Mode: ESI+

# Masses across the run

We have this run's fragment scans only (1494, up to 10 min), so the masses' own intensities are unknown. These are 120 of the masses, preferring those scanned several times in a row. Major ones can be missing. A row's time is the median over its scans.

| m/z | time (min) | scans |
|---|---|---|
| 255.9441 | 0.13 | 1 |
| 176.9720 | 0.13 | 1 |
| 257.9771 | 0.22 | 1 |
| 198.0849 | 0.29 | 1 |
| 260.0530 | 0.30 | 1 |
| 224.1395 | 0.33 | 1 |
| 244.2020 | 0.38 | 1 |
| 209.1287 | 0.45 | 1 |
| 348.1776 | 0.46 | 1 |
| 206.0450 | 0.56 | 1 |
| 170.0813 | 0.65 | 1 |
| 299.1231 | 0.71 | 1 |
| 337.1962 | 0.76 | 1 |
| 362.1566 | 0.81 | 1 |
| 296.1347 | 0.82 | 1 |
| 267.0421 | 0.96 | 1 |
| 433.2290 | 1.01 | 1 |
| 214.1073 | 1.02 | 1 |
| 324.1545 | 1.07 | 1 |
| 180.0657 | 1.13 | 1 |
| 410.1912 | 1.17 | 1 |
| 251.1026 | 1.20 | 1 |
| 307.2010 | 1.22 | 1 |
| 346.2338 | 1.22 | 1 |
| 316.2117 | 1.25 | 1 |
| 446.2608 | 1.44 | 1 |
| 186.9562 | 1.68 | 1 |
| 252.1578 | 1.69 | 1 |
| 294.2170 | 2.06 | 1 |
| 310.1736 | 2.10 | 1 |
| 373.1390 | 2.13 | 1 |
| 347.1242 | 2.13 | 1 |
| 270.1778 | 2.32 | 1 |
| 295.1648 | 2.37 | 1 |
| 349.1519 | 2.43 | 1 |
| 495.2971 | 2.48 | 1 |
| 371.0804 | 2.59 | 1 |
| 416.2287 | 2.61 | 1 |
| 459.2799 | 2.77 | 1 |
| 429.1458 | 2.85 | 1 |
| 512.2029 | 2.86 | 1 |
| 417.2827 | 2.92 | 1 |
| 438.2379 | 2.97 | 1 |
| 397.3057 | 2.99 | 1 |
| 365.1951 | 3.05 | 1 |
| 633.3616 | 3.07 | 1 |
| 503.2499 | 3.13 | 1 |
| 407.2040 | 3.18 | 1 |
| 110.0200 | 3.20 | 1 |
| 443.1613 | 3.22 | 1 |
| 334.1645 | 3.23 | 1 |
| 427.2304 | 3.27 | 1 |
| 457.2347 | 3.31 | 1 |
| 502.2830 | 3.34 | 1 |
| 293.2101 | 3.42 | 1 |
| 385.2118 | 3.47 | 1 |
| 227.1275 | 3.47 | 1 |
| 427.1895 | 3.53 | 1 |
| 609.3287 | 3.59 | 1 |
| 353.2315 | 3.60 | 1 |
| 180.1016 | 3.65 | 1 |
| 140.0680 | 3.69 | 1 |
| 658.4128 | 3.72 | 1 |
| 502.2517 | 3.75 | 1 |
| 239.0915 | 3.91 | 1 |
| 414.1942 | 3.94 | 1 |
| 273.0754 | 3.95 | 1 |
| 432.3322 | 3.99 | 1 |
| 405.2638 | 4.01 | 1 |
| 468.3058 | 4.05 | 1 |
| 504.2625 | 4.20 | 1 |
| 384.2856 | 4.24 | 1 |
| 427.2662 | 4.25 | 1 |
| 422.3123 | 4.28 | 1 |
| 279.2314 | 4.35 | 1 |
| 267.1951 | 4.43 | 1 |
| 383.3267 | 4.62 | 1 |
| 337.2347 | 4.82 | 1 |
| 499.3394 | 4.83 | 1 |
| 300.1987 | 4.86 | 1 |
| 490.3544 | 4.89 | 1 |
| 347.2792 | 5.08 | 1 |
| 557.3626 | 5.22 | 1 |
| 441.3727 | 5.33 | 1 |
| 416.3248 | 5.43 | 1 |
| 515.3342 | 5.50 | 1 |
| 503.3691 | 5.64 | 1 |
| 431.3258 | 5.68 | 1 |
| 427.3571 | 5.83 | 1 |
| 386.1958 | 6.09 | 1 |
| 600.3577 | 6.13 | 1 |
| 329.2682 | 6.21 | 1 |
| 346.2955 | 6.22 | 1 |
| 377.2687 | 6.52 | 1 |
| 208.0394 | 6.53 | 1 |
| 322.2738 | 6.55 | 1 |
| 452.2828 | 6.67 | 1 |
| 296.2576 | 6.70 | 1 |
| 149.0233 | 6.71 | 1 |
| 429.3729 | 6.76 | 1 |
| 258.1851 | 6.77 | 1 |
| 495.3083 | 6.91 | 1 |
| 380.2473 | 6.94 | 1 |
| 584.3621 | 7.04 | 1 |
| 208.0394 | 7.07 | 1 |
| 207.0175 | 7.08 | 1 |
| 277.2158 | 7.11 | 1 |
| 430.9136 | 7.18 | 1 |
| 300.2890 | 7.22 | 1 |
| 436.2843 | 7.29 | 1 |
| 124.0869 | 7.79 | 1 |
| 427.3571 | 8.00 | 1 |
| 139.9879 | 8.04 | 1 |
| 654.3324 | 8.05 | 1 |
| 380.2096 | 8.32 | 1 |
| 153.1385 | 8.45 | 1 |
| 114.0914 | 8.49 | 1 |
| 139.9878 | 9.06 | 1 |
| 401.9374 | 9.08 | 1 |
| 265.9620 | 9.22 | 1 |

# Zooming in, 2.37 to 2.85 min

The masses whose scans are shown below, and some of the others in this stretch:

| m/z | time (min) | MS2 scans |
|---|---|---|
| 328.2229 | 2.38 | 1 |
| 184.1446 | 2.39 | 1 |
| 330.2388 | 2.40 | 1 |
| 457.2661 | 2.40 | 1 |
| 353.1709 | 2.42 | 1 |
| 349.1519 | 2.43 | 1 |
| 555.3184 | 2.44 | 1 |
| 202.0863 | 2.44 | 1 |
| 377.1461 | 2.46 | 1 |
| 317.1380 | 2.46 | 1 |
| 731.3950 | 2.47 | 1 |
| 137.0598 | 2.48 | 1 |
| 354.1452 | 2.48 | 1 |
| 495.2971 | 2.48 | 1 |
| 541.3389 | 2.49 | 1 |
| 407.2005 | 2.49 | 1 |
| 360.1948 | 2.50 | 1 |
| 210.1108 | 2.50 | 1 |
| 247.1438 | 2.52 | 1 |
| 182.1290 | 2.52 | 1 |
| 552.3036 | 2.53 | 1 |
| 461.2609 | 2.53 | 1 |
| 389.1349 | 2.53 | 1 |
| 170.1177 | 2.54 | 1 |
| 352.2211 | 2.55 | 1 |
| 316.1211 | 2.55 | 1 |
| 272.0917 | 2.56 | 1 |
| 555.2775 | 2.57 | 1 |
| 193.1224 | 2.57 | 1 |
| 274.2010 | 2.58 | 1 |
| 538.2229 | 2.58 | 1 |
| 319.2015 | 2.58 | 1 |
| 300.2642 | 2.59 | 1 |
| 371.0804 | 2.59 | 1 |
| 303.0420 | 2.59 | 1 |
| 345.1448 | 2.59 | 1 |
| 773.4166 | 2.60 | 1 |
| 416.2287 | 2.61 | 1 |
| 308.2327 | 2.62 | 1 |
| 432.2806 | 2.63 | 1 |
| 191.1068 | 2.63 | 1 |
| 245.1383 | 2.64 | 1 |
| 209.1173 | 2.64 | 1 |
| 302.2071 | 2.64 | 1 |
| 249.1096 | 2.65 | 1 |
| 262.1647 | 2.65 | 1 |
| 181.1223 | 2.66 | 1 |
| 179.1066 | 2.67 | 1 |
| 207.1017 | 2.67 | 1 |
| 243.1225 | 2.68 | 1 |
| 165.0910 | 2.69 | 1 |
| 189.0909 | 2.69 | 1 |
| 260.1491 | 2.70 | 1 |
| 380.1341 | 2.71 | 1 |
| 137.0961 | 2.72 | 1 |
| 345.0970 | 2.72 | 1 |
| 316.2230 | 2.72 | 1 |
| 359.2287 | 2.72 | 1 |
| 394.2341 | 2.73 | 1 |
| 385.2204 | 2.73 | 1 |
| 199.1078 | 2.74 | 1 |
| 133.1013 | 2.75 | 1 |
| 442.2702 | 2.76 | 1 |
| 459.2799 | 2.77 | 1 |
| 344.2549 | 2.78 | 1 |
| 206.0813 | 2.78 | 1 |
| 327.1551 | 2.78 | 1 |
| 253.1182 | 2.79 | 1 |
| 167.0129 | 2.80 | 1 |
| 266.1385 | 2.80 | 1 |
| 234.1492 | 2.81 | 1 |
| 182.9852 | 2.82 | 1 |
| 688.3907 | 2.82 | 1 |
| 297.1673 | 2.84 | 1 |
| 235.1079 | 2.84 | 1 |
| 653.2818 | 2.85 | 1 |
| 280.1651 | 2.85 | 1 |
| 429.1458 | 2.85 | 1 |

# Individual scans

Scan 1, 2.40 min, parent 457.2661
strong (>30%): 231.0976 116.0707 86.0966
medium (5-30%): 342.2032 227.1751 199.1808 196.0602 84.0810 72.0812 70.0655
Ion C21H37N4O7+, likely [M+H]+ of C21H36N4O7; structure open. (p = 0.98).
Annotated peaks: m/z 342.2032 C16H28N3O5+ (loss of C5H9NO2) | m/z 231.0976 C9H15N2O5+ | m/z 227.1751 C12H23N2O2+ | m/z 199.1808 C11H23N2O+ | m/z 196.0602 C9H10NO4+ | m/z 116.0707 C5H10NO2+ | m/z 86.0966 C5H12N+ | m/z 84.0810 C5H10N+ | m/z 72.0812 C4H10N+ | m/z 70.0655 C4H8N+

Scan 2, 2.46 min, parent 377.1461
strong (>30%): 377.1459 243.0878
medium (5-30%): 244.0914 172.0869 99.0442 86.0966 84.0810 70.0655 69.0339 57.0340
Level 3: C17H20N4O6 | [M+H]+ | Riboflavin or isomer | Cc1cc2nc3c(O)nc(=O)nc-3n(CC(O)C(O)C(O)CO)c2cc1C. (Organoheterocyclic compounds > Pteridines and derivatives).
Annotated peaks: m/z 377.1459 C17H21N4O6+ precursor | m/z 243.0878 C12H11N4O2+ (loss of C5H10O4) | m/z 172.0869 C10H10N3+ | m/z 99.0442 C5H7O2+ | m/z 69.0339 C4H5O+ | m/z 57.0340 C3H5O+

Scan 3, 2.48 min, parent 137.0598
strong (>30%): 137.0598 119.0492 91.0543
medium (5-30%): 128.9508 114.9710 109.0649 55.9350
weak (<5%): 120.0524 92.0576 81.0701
The ion is C8H9O2+. May be an in-source fragment. (p = 1.00).
Annotated peaks: m/z 137.0598 C8H9O2+ precursor | m/z 119.0492 C8H7O+ (loss of H2O) | m/z 109.0649 C7H9O+ (loss of CO) | m/z 91.0543 C7H7+ (loss of CH2O2) | m/z 81.0701 C6H9+ (loss of C2O2)

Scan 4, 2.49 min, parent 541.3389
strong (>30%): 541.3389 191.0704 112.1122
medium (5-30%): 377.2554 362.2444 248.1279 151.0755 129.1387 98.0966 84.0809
Ion C30H45N4O5+, likely [M+H]+ of C30H44N4O5; structure open. (p = 0.90).
Annotated peaks: m/z 541.3389 C30H45N4O5+ precursor | m/z 377.2554 C20H33N4O3+ (loss of C10H12O2) | m/z 362.2444 C20H32N3O3+ (loss of C10H13NO2) | m/z 248.1279 C14H18NO3+ | m/z 191.0704 C11H11O3+ | m/z 151.0755 C9H11O2+ | m/z 129.1387 C7H17N2+ | m/z 112.1122 C7H14N+ | m/z 98.0966 C6H12N+ | m/z 84.0809 C5H10N+

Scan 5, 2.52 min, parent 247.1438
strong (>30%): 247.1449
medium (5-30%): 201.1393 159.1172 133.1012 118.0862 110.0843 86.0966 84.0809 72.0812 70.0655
Best ion formula, uncertain: C14H19N2O2+. (p = 0.73).
Annotated peaks: m/z 247.1449 C14H19N2O2+ precursor | m/z 201.1393 C13H17N2+ (loss of CH2O2) | m/z 159.1172 C12H15+ (loss of C2H4N2O2) | m/z 133.1012 C10H13+ (loss of C4H6N2O2) | m/z 118.0862 C5H12NO2+ (loss of C9H7N) | m/z 86.0966 C5H12N+ (loss of C9H7NO2) | m/z 84.0809 C5H10N+ (loss of C9H9NO2) | m/z 72.0812 C4H10N+ (loss of C10H9NO2) | m/z 70.0655 C4H8N+ (loss of C10H11NO2)

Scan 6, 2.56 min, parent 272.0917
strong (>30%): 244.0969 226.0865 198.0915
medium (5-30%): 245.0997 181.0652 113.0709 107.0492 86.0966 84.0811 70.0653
Ion C15H14NO4+, likely [M+H]+ of C15H13NO4; structure open. (p = 0.73).
Annotated peaks: m/z 244.0969 C14H14NO3+ (loss of CO) | m/z 226.0865 C14H12NO2+ (loss of CH2O2) | m/z 198.0915 C13H12NO+ (loss of C2H2O3) | m/z 181.0652 C13H9O+ (loss of C2H5NO3) | m/z 107.0492 C7H7O+ (loss of C8H7NO3) | m/z 70.0653 C4H8N+

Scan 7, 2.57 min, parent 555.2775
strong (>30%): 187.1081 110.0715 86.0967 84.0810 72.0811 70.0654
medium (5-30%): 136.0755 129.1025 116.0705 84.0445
Low-mass fragments fit 129.1025 C6H13N2O+, 116.0705 C5H10NO2+, 110.0715 C5H8N3+, 86.0967 C5H12N+, 84.0810 C5H10N+, 84.0445 C4H6NO+, 72.0811 C4H10N+, 70.0654 C4H8N+. Possible markers: 110.0715 (histidine immonium), 86.0967 (leucine or isoleucine immonium), 84.0810 (lysine or pipecolate immonium).

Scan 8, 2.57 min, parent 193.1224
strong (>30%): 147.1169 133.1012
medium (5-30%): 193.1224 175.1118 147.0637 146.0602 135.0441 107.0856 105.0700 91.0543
The ion is C12H17O2+. (p = 1.00).
Annotated peaks: m/z 193.1224 C12H17O2+ precursor | m/z 175.1118 C12H15O+ (loss of H2O) | m/z 147.1169 C11H15+ (loss of CH2O2) | m/z 135.0441 C8H7O2+ (loss of C4H10) | m/z 133.1012 C10H13+ (loss of C2H4O2) | m/z 107.0856 C8H11+ (loss of C4H6O2) | m/z 105.0700 C8H9+ (loss of C4H8O2) | m/z 91.0543 C7H7+ (loss of C5H10O2)

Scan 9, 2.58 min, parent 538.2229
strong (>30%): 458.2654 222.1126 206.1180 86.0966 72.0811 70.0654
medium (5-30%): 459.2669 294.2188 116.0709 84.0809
Ion C25H36N3O8S+, likely [M+H]+ of C25H35N3O8S; structure open. (p = 0.91).
Annotated peaks: m/z 458.2654 C25H36N3O5+ (loss of SO3) | m/z 294.2188 C16H28N3O2+ | m/z 222.1126 C12H16NO3+ | m/z 206.1180 C12H16NO2+ | m/z 116.0709 C5H10NO2+ | m/z 86.0966 C5H12N+ | m/z 84.0809 C5H10N+ | m/z 72.0811 C4H10N+ | m/z 70.0654 C4H8N+

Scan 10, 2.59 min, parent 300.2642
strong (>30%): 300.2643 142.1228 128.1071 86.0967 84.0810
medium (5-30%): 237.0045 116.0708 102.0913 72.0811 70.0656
Best ion formula, uncertain: C16H34N3O2+. This scan alone may not settle the call. (p = 0.89).
Annotated peaks: m/z 300.2643 C16H34N3O2+ precursor | m/z 142.1228 C8H16NO+ (loss of C8H18N2O) | m/z 128.1071 C7H14NO+ (loss of C9H20N2O) | m/z 116.0708 C5H10NO2+ (loss of C11H24N2) | m/z 102.0913 C5H12NO+ (loss of C11H22N2O) | m/z 86.0967 C5H12N+ | m/z 84.0810 C5H10N+ | m/z 72.0811 C4H10N+ | m/z 70.0656 C4H8N+

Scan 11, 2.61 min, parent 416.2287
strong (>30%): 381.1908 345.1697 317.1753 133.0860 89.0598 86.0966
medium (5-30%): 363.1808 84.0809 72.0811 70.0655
The ion is C20H34NO8+. (p = 0.92).
Annotated peaks: m/z 381.1908 C20H29O7+ (loss of H2O + NH3) | m/z 363.1808 C20H27O6+ (loss of 2 H2O + NH3) | m/z 345.1697 C20H25O5+ | m/z 317.1753 C19H25O4+ | m/z 133.0860 C6H13O3+ | m/z 89.0598 C4H9O2+

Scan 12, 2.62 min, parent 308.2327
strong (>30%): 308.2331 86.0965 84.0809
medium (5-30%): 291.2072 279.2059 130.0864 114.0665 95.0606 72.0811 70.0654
Best ion formula, uncertain: C17H30N3O2+. (p = 0.86).
Annotated peaks: m/z 308.2331 C17H30N3O2+ precursor | m/z 291.2072 C17H27N2O2+ (loss of NH3) | m/z 279.2059 C16H27N2O2+ (loss of CH3N) | m/z 130.0864 C6H12NO2+ (loss of C11H18N2) | m/z 114.0665 C4H8N3O+ (loss of C13H22O) | m/z 95.0606 C5H7N2+ | m/z 86.0965 C5H12N+ | m/z 84.0809 C5H10N+ | m/z 72.0811 C4H10N+ | m/z 70.0654 C4H8N+

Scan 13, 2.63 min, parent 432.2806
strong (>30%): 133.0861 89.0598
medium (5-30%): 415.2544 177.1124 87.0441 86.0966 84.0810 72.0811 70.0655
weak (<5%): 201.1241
The ion is C18H42NO10+. (p = 1.00). Class: Organooxygen compounds.
Annotated peaks: m/z 415.2544 C18H39O10+ (loss of NH3) | m/z 177.1124 C8H17O4+ | m/z 133.0861 C6H13O3+ | m/z 89.0598 C4H9O2+ | m/z 87.0441 C4H7O2+

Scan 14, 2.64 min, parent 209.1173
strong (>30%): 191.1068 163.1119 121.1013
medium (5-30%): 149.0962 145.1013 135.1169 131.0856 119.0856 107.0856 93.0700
The ion is C12H17O3+. (p = 1.00).
Annotated peaks: m/z 191.1068 C12H15O2+ (loss of H2O) | m/z 163.1119 C11H15O+ (loss of CH2O2) | m/z 149.0962 C10H13O+ (loss of C2H4O2) | m/z 145.1013 C11H13+ (loss of CH2O2 + H2O) | m/z 135.1169 C10H15+ (loss of C2H2O3) | m/z 131.0856 C10H11+ (loss of C2H6O3) | m/z 121.1013 C9H13+ (loss of C3H4O3) | m/z 119.0856 C9H11+ (loss of C3H6O3) | m/z 107.0856 C8H11+ (loss of C4H6O3) | m/z 93.0700 C7H9+ (loss of C5H8O3)

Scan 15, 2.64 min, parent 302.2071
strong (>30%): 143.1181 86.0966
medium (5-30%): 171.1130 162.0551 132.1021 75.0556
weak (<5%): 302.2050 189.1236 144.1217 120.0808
Level 3: related to the [M+H]+ ion of Gly-Ile, CCC(C)C(NC(=O)CN)C(=O)O, with +C6H11NO (+113.0841 Da). That gives C14H27N3O4 ([M+H]+). Reads as a leucine or isoleucine residue added. Treat the relationship as a lead only.
Annotated peaks: m/z 302.2050 C14H28N3O4+ precursor | m/z 189.1236 C8H17N2O3+ (loss of C6H11NO) | m/z 171.1130 C8H15N2O2+ (loss of C6H13NO2) | m/z 143.1181 C7H15N2O+ (loss of C7H13NO3) | m/z 132.1021 C6H14NO2+ (loss of C8H14N2O2) | m/z 120.0808 C8H10N+ | m/z 86.0966 C5H12N+ | m/z 75.0556 C2H7N2O+

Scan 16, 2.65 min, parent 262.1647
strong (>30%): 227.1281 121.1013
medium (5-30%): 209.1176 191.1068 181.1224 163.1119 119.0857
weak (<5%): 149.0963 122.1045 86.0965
The ion is C12H24NO5+. (p = 1.00).
Annotated peaks: m/z 227.1281 C12H19O4+ (loss of H2O + NH3) | m/z 209.1176 C12H17O3+ (loss of 2 H2O + NH3) | m/z 191.1068 C12H15O2+ | m/z 181.1224 C11H17O2+ | m/z 163.1119 C11H15O+ | m/z 121.1013 C9H13+ | m/z 119.0857 C9H11+

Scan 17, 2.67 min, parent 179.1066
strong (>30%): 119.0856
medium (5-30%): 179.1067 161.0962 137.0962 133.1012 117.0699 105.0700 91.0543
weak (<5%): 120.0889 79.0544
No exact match. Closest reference: 3-hydroxy-4,6-nonadienoic acid, CCC=CC=CC(O)CC(=O)O ([M+H-H2O]+ 153.0910), shifted by +26.0157 (+C2H2). Ion formula C11H15O2+. Reads as C2H2 more (two carbons and a double bond). The link is tentative.
Annotated peaks: m/z 179.1067 C11H15O2+ precursor | m/z 161.0962 C11H13O+ (loss of H2O) | m/z 137.0962 C9H13O+ (loss of C2H2O) | m/z 133.1012 C10H13+ (loss of CH2O2) | m/z 119.0856 C9H11+ (loss of C2H4O2) | m/z 117.0699 C9H9+ (loss of C2H6O2) | m/z 105.0700 C8H9+ (loss of C3H6O2) | m/z 91.0543 C7H7+ (loss of C4H8O2) | m/z 79.0544 C6H7+ (loss of C5H8O2)

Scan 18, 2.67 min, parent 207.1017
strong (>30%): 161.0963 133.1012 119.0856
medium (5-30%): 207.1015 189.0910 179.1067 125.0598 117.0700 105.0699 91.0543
The ion is C12H15O3+. (p = 1.00).
Annotated peaks: m/z 207.1015 C12H15O3+ precursor | m/z 189.0910 C12H13O2+ (loss of H2O) | m/z 179.1067 C11H15O2+ (loss of CO) | m/z 161.0963 C11H13O+ (loss of CH2O2) | m/z 133.1012 C10H13+ (loss of C2H2O3) | m/z 125.0598 C7H9O2+ (loss of C5H6O) | m/z 119.0856 C9H11+ (loss of C3H4O3) | m/z 117.0700 C9H9+ (loss of C3H6O3) | m/z 105.0699 C8H9+ (loss of C4H6O3) | m/z 91.0543 C7H7+ (loss of C5H8O3)

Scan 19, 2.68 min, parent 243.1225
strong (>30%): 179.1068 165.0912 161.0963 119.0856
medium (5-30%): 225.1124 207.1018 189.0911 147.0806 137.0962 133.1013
The ion is C12H19O5+. (p = 1.00).
Annotated peaks: m/z 225.1124 C12H17O4+ (loss of H2O) | m/z 207.1018 C12H15O3+ (loss of 2 H2O) | m/z 189.0911 C12H13O2+ (loss of 3 H2O) | m/z 179.1068 C11H15O2+ (loss of CH2O2 + H2O) | m/z 165.0912 C10H13O2+ (loss of C2H6O3) | m/z 161.0963 C11H13O+ | m/z 147.0806 C10H11O+ | m/z 137.0962 C9H13O+ (loss of C3H6O4) | m/z 133.1013 C10H13+ (loss of C2H6O5) | m/z 119.0856 C9H11+ (loss of C3H8O5)

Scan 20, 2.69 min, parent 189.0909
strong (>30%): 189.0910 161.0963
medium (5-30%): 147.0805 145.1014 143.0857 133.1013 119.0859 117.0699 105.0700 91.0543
The ion is C12H13O2+. (p = 1.00).
Annotated peaks: m/z 189.0910 C12H13O2+ precursor | m/z 161.0963 C11H13O+ (loss of CO) | m/z 147.0805 C10H11O+ (loss of C2H2O) | m/z 145.1014 C11H13+ (loss of CO2) | m/z 143.0857 C11H11+ (loss of CH2O2) | m/z 133.1013 C10H13+ (loss of C2O2) | m/z 119.0859 C9H11+ (loss of C3H2O2) | m/z 117.0699 C9H9+ (loss of C3H4O2) | m/z 105.0700 C8H9+ (loss of C4H4O2) | m/z 91.0543 C7H7+ (loss of C5H6O2)

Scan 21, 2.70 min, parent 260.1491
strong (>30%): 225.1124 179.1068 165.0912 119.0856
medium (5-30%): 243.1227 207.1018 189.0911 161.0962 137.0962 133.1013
The ion is C12H22NO5+. (p = 1.00).
Annotated peaks: m/z 243.1227 C12H19O5+ (loss of NH3) | m/z 225.1124 C12H17O4+ (loss of H2O + NH3) | m/z 207.1018 C12H15O3+ (loss of 2 H2O + NH3) | m/z 189.0911 C12H13O2+ | m/z 179.1068 C11H15O2+ | m/z 165.0912 C10H13O2+ | m/z 161.0962 C11H13O+ | m/z 137.0962 C9H13O+ (loss of C3H9NO4) | m/z 133.1013 C10H13+ | m/z 119.0856 C9H11+

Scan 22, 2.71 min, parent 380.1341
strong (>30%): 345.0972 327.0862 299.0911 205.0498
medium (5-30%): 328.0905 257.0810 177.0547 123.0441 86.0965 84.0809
Ion C18H22NO8+, likely [M+NH4]+ of C18H18O8; structure open. (p = 0.97).
Annotated peaks: m/z 345.0972 C18H17O7+ (loss of H2O + NH3) | m/z 327.0862 C18H15O6+ (loss of 2 H2O + NH3) | m/z 299.0911 C17H15O5+ | m/z 257.0810 C15H13O4+ (loss of C3H9NO4) | m/z 205.0498 C11H9O4+ (loss of C7H13NO4) | m/z 177.0547 C10H9O3+ | m/z 123.0441 C7H7O2+
Ranked candidates for C18H18O8 [M+NH4]+: 2,3-bis[(3,4-dihydroxyphenyl)methyl]butanedioic acid, O=C(O)C(Cc1ccc(O)c(O)c1)C(Cc1ccc(O)c(O)c1)C(=O)O: 0.24 | 2,2-bis[(3,4-dihydroxyphenyl)methyl]butanedioic acid, O=C(O)CC(Cc1ccc(O)c(O)c1)(Cc1ccc(O)c(O)c1)C(=O)O: 0.04 | not listed: 0.72

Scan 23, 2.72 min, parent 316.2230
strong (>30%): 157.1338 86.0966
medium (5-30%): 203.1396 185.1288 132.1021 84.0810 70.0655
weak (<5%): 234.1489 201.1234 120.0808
Ion C15H30N3O4+, likely [M+H]+ of C15H29N3O4; structure open. (p = 0.98).
Annotated peaks: m/z 234.1489 C14H20NO2+ | m/z 203.1396 C9H19N2O3+ (loss of C6H11NO) | m/z 201.1234 C9H17N2O3+ (loss of C6H13NO) | m/z 185.1288 C9H17N2O2+ (loss of C6H13NO2) | m/z 157.1338 C8H17N2O+ (loss of C7H13NO3) | m/z 132.1021 C6H14NO2+ (loss of C9H16N2O2) | m/z 120.0808 C8H10N+ | m/z 86.0966 C5H12N+ | m/z 84.0810 C5H10N+ | m/z 70.0655 C4H8N+
Ranked candidates for C15H29N3O4 [M+H]+: Ala-Ile-Ile, CCC(C)C(NC(=O)C(NC(=O)C(C)N)C(C)CC)C(=O)O: 0.08 | Ala-Ile-Leu, CCC(C)C(NC(=O)C(C)N)C(=O)NC(CC(C)C)C(=O)O: 0.06 | Ala-Leu-Ile, CCC(C)C(NC(=O)C(CC(C)C)NC(=O)C(C)N)C(=O)O: 0.05 | Ala-Leu-Leu, CC(C)CC(NC(=O)C(CC(C)C)NC(=O)C(C)N)C(=O)O: 0.03 | not listed: 0.78

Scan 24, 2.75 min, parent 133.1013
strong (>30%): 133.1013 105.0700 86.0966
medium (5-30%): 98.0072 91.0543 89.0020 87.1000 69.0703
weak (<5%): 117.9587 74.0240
Precursor loses C2H4 to 105.0700, C3H6 to 91.0543. Low-mass fragments fit 105.0700 C8H9+, 91.0543 C7H7+. Possible markers: 91.0543 (benzyl or tropylium).

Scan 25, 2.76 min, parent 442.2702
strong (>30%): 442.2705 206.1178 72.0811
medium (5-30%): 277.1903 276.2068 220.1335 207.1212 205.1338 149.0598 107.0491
Ion C25H36N3O4+, likely [M+H]+ of C25H35N3O4; structure open. (p = 0.97). Class: Phenols.
Annotated peaks: m/z 442.2705 C25H36N3O4+ precursor | m/z 277.1903 C16H25N2O2+ (loss of C9H11NO2) | m/z 276.2068 C16H26N3O+ (loss of C9H10O3) | m/z 220.1335 C13H18NO2+ | m/z 206.1178 C12H16NO2+ | m/z 205.1338 C12H17N2O+ | m/z 149.0598 C9H9O2+ | m/z 107.0491 C7H7O+ | m/z 72.0811 C4H10N+
Ranked candidates for C25H35N3O4 [M+H]+: NCCCCN(CCCNC(=O)CCc1ccc(O)cc1)C(=O)CCc1ccc(O)cc1 (in silico): 0.17 | O=C(CCc1ccc(O)cc1)NCCCCNCCCNC(=O)CCc1ccc(O)cc1 (in silico): 0.03 | not listed: 0.80

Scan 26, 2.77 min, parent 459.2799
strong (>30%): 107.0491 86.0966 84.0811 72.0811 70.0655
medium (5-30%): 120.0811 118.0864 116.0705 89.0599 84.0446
Ion C21H39N4O7+, likely [M+H]+ of C21H38N4O7; structure open. (p = 0.94).
Annotated peaks: m/z 120.0811 C8H10N+ | m/z 118.0864 C5H12NO2+ | m/z 116.0705 C5H10NO2+ | m/z 107.0491 C7H7O+ | m/z 89.0599 C4H9O2+ | m/z 86.0966 C5H12N+ | m/z 84.0811 C5H10N+ | m/z 84.0446 C4H6NO+ | m/z 72.0811 C4H10N+ | m/z 70.0655 C4H8N+

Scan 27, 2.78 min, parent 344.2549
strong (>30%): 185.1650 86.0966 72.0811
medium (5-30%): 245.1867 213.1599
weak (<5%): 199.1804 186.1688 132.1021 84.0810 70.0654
Ion C17H34N3O4+, likely [M+H]+ of C17H33N3O4; structure open. (p = 0.99). Class: Polypeptides.
Annotated peaks: m/z 245.1867 C12H25N2O3+ (loss of C5H9NO) | m/z 213.1599 C11H21N2O2+ (loss of C6H13NO2) | m/z 185.1650 C10H21N2O+ (loss of C7H13NO3) | m/z 86.0966 C5H12N+ | m/z 72.0811 C4H10N+ | m/z 70.0654 C4H8N+
Ranked candidates for C17H33N3O4 [M+H]+: Val-Ile-Ile, CCC(C)C(NC(=O)C(NC(=O)C(N)C(C)C)C(C)CC)C(=O)O: 0.06 | Val-Ile-Leu, CCC(C)C(NC(=O)C(N)C(C)C)C(=O)NC(CC(C)C)C(=O)O: 0.04 | Val-Leu-Ile, CCC(C)C(NC(=O)C(CC(C)C)NC(=O)C(N)C(C)C)C(=O)O: 0.03 | not listed: 0.87

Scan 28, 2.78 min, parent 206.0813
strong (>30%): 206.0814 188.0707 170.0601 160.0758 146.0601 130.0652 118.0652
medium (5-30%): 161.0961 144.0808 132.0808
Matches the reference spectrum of Indolelactic acid. Formula C11H11NO3, ion [M+H]+, structure O=C(O)C(O)Cc1c[nH]c2ccccc12. Belongs to Organoheterocyclic compounds / Indoles and derivatives.
Annotated peaks: m/z 206.0814 C11H12NO3+ precursor | m/z 188.0707 C11H10NO2+ (loss of H2O) | m/z 170.0601 C11H8NO+ (loss of 2 H2O) | m/z 160.0758 C10H10NO+ (loss of CH2O2) | m/z 146.0601 C9H8NO+ (loss of C2H4O2) | m/z 144.0808 C10H10N+ (loss of CH2O3) | m/z 132.0808 C9H10N+ from *Cc1c[nH]c2ccccc12 | m/z 130.0652 C9H8N+ indolylmethyl (quinolinium) | m/z 118.0652 C8H8N+ from *c1c[nH]c2ccccc12

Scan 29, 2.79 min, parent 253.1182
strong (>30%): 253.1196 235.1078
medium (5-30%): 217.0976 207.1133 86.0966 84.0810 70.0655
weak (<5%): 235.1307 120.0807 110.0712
Ion C12H17N2O4+, likely [M+H]+ of C12H16N2O4; structure open. (p = 0.89).
Annotated peaks: m/z 253.1196 C12H17N2O4+ precursor | m/z 235.1078 C12H15N2O3+ (loss of H2O) | m/z 217.0976 C12H13N2O2+ (loss of 2 H2O) | m/z 207.1133 C11H15N2O2+ (loss of CH2O2) | m/z 120.0807 C8H10N+ (loss of C4H7NO4) | m/z 86.0966 C5H12N+ (loss of C7H5NO4) | m/z 84.0810 C5H10N+ (loss of C7H7NO4) | m/z 70.0655 C4H8N+ (loss of C8H9NO4)
Ranked candidates for C12H16N2O4 [M+H]+: 3-ethyl-2,5-pyrazinedipropanoic acid, CCc1nc(CCC(=O)O)cnc1CCC(=O)O: 0.31 | Cc1nc(CCC(=O)O)c(C)nc1CCC(=O)O: 0.13 | OCC1Cc2nc3c(nc2CO1)C(CO)OCC3: 0.05 | not listed: 0.51

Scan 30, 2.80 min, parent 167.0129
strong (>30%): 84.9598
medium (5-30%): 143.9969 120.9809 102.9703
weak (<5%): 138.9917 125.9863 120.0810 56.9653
Reads as inorganic or metal-containing ion. (p = 0.80)

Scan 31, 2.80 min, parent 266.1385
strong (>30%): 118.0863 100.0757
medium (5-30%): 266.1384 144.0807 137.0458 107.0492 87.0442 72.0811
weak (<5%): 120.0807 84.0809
The ion is C14H20NO4+. (p = 1.00).
Annotated peaks: m/z 266.1384 C14H20NO4+ precursor | m/z 144.0807 C10H10N+ (loss of C4H10O4) | m/z 118.0863 C5H12NO2+ (loss of C9H8O2) | m/z 107.0492 C7H7O+ (loss of C7H13NO3) | m/z 100.0757 C5H10NO+ (loss of C9H10O3) | m/z 87.0442 C4H7O2+ (loss of C10H13NO2) | m/z 72.0811 C4H10N+ (loss of C10H10O4)

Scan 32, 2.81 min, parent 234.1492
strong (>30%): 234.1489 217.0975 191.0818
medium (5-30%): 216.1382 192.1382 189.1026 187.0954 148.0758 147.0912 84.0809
The ion is C14H20NO2+. This scan alone may not settle the call. Some main peaks are unassigned, so the spectrum may be mixed.

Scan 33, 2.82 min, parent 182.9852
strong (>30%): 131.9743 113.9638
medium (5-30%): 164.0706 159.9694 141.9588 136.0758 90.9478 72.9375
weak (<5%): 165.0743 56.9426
Reads as inorganic or metal-containing ion. (p = 0.80)

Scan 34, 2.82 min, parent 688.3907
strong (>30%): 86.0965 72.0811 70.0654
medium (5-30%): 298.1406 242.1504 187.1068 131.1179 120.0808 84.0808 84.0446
Best ion formula, uncertain: C30H54N7O11+. This scan alone may not settle the call. (p = 0.67).
Annotated peaks: m/z 242.1504 C11H20N3O3+ | m/z 131.1179 C6H15N2O+ | m/z 120.0808 C8H10N+ | m/z 86.0965 C5H12N+ | m/z 84.0808 C5H10N+ | m/z 84.0446 C4H6NO+ | m/z 72.0811 C4H10N+ | m/z 70.0654 C4H8N+

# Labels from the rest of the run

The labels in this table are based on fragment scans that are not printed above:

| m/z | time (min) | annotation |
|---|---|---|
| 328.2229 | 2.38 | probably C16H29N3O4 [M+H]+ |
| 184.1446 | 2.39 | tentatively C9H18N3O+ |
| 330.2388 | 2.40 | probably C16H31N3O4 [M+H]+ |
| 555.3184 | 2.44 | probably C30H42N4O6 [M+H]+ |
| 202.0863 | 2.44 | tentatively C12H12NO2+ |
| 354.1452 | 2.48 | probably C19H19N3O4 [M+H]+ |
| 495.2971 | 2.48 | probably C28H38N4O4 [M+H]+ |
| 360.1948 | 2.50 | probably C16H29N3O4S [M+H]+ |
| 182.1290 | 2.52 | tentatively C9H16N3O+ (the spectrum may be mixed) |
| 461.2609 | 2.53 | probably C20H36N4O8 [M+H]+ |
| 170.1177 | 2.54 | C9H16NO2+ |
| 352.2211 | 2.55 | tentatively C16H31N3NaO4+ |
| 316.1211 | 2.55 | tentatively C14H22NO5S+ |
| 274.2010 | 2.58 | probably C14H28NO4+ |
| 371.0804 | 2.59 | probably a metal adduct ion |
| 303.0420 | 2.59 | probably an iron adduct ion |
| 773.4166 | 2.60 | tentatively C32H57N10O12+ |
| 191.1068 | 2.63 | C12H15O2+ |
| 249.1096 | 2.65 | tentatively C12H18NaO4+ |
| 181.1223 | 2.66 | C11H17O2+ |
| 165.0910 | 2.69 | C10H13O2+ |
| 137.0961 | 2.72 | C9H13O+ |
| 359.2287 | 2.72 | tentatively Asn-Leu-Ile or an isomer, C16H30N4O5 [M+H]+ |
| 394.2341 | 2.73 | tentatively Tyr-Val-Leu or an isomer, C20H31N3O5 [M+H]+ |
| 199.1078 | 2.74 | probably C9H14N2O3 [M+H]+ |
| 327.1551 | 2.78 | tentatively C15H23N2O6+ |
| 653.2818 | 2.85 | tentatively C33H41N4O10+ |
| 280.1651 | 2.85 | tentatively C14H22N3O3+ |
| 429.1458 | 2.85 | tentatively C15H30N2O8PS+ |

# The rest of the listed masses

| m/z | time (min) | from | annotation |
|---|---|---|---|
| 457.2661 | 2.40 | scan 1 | probably C21H36N4O7 [M+H]+ |
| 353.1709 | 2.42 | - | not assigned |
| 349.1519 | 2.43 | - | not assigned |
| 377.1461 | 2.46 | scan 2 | tentatively Riboflavin or an isomer, C17H20N4O6 [M+H]+ |
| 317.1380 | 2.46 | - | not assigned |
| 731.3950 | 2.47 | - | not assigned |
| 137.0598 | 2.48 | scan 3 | C8H9O2+ |
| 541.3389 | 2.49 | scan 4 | probably C30H44N4O5 [M+H]+ |
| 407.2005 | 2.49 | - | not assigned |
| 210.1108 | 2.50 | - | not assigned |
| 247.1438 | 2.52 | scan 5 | tentatively C14H19N2O2+ |
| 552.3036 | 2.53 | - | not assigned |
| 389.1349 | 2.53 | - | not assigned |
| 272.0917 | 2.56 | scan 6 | probably C15H13NO4 [M+H]+ |
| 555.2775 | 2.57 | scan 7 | not assigned |
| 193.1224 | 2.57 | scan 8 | C12H17O2+ |
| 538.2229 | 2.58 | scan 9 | probably C25H35N3O8S [M+H]+ |
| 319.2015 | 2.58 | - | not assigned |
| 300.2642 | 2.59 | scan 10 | tentatively C16H34N3O2+ |
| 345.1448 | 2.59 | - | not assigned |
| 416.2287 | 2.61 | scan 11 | C20H34NO8+ |
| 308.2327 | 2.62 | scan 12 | tentatively C17H30N3O2+ |
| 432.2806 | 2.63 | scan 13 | C18H42NO10+ |
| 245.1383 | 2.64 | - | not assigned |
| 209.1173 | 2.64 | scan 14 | C12H17O3+ |
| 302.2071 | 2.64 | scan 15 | probably C14H27N3O4 [M+H]+ |
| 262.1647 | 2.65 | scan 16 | C12H24NO5+ |
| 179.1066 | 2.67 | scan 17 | C11H15O2+ |
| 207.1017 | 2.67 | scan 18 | C12H15O3+ |
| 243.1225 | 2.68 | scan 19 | C12H19O5+ |
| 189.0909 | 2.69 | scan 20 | C12H13O2+ |
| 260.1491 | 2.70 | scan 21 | C12H22NO5+ |
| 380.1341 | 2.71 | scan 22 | probably C18H18O8 [M+NH4]+ |
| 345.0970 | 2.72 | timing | probably [M+H-H2O]+ of the molecule that gives 380.1341 (C18H18O8) |
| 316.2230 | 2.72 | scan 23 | probably C15H29N3O4 [M+H]+ |
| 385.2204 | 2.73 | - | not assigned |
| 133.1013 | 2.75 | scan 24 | not assigned |
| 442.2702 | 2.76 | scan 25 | probably C25H35N3O4 [M+H]+ |
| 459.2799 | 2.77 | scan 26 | probably C21H38N4O7 [M+H]+ |
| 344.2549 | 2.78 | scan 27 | probably C17H33N3O4 [M+H]+ |
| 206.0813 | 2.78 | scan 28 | putatively Indolelactic acid, C11H11NO3 [M+H]+ |
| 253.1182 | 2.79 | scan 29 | probably C12H16N2O4 [M+H]+ |
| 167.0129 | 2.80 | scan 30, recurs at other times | probably an inorganic or metal-containing ion (perhaps background, or a peak's tail) |
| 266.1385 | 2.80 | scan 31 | C14H20NO4+ |
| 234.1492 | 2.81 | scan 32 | probably C14H20NO2+ (the spectrum may be mixed) |
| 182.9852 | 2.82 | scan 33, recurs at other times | probably an inorganic or metal-containing ion (perhaps background, or a peak's tail) |
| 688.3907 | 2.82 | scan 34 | tentatively C30H54N7O11+ |
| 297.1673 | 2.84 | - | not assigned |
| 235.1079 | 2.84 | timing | probably [M+H-H2O]+ of the molecule that gives 253.1182 (C12H16N2O4) |

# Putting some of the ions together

- At 2.71 min, 2 masses probably come from one molecule, C18H18O8: 380.1341 [M+NH4]+ and 345.0970 [M+H-H2O]+.
- At 2.79 min, 2 masses probably come from one molecule, C12H16N2O4: 253.1182 [M+H]+ and 235.1079 [M+H-H2O]+.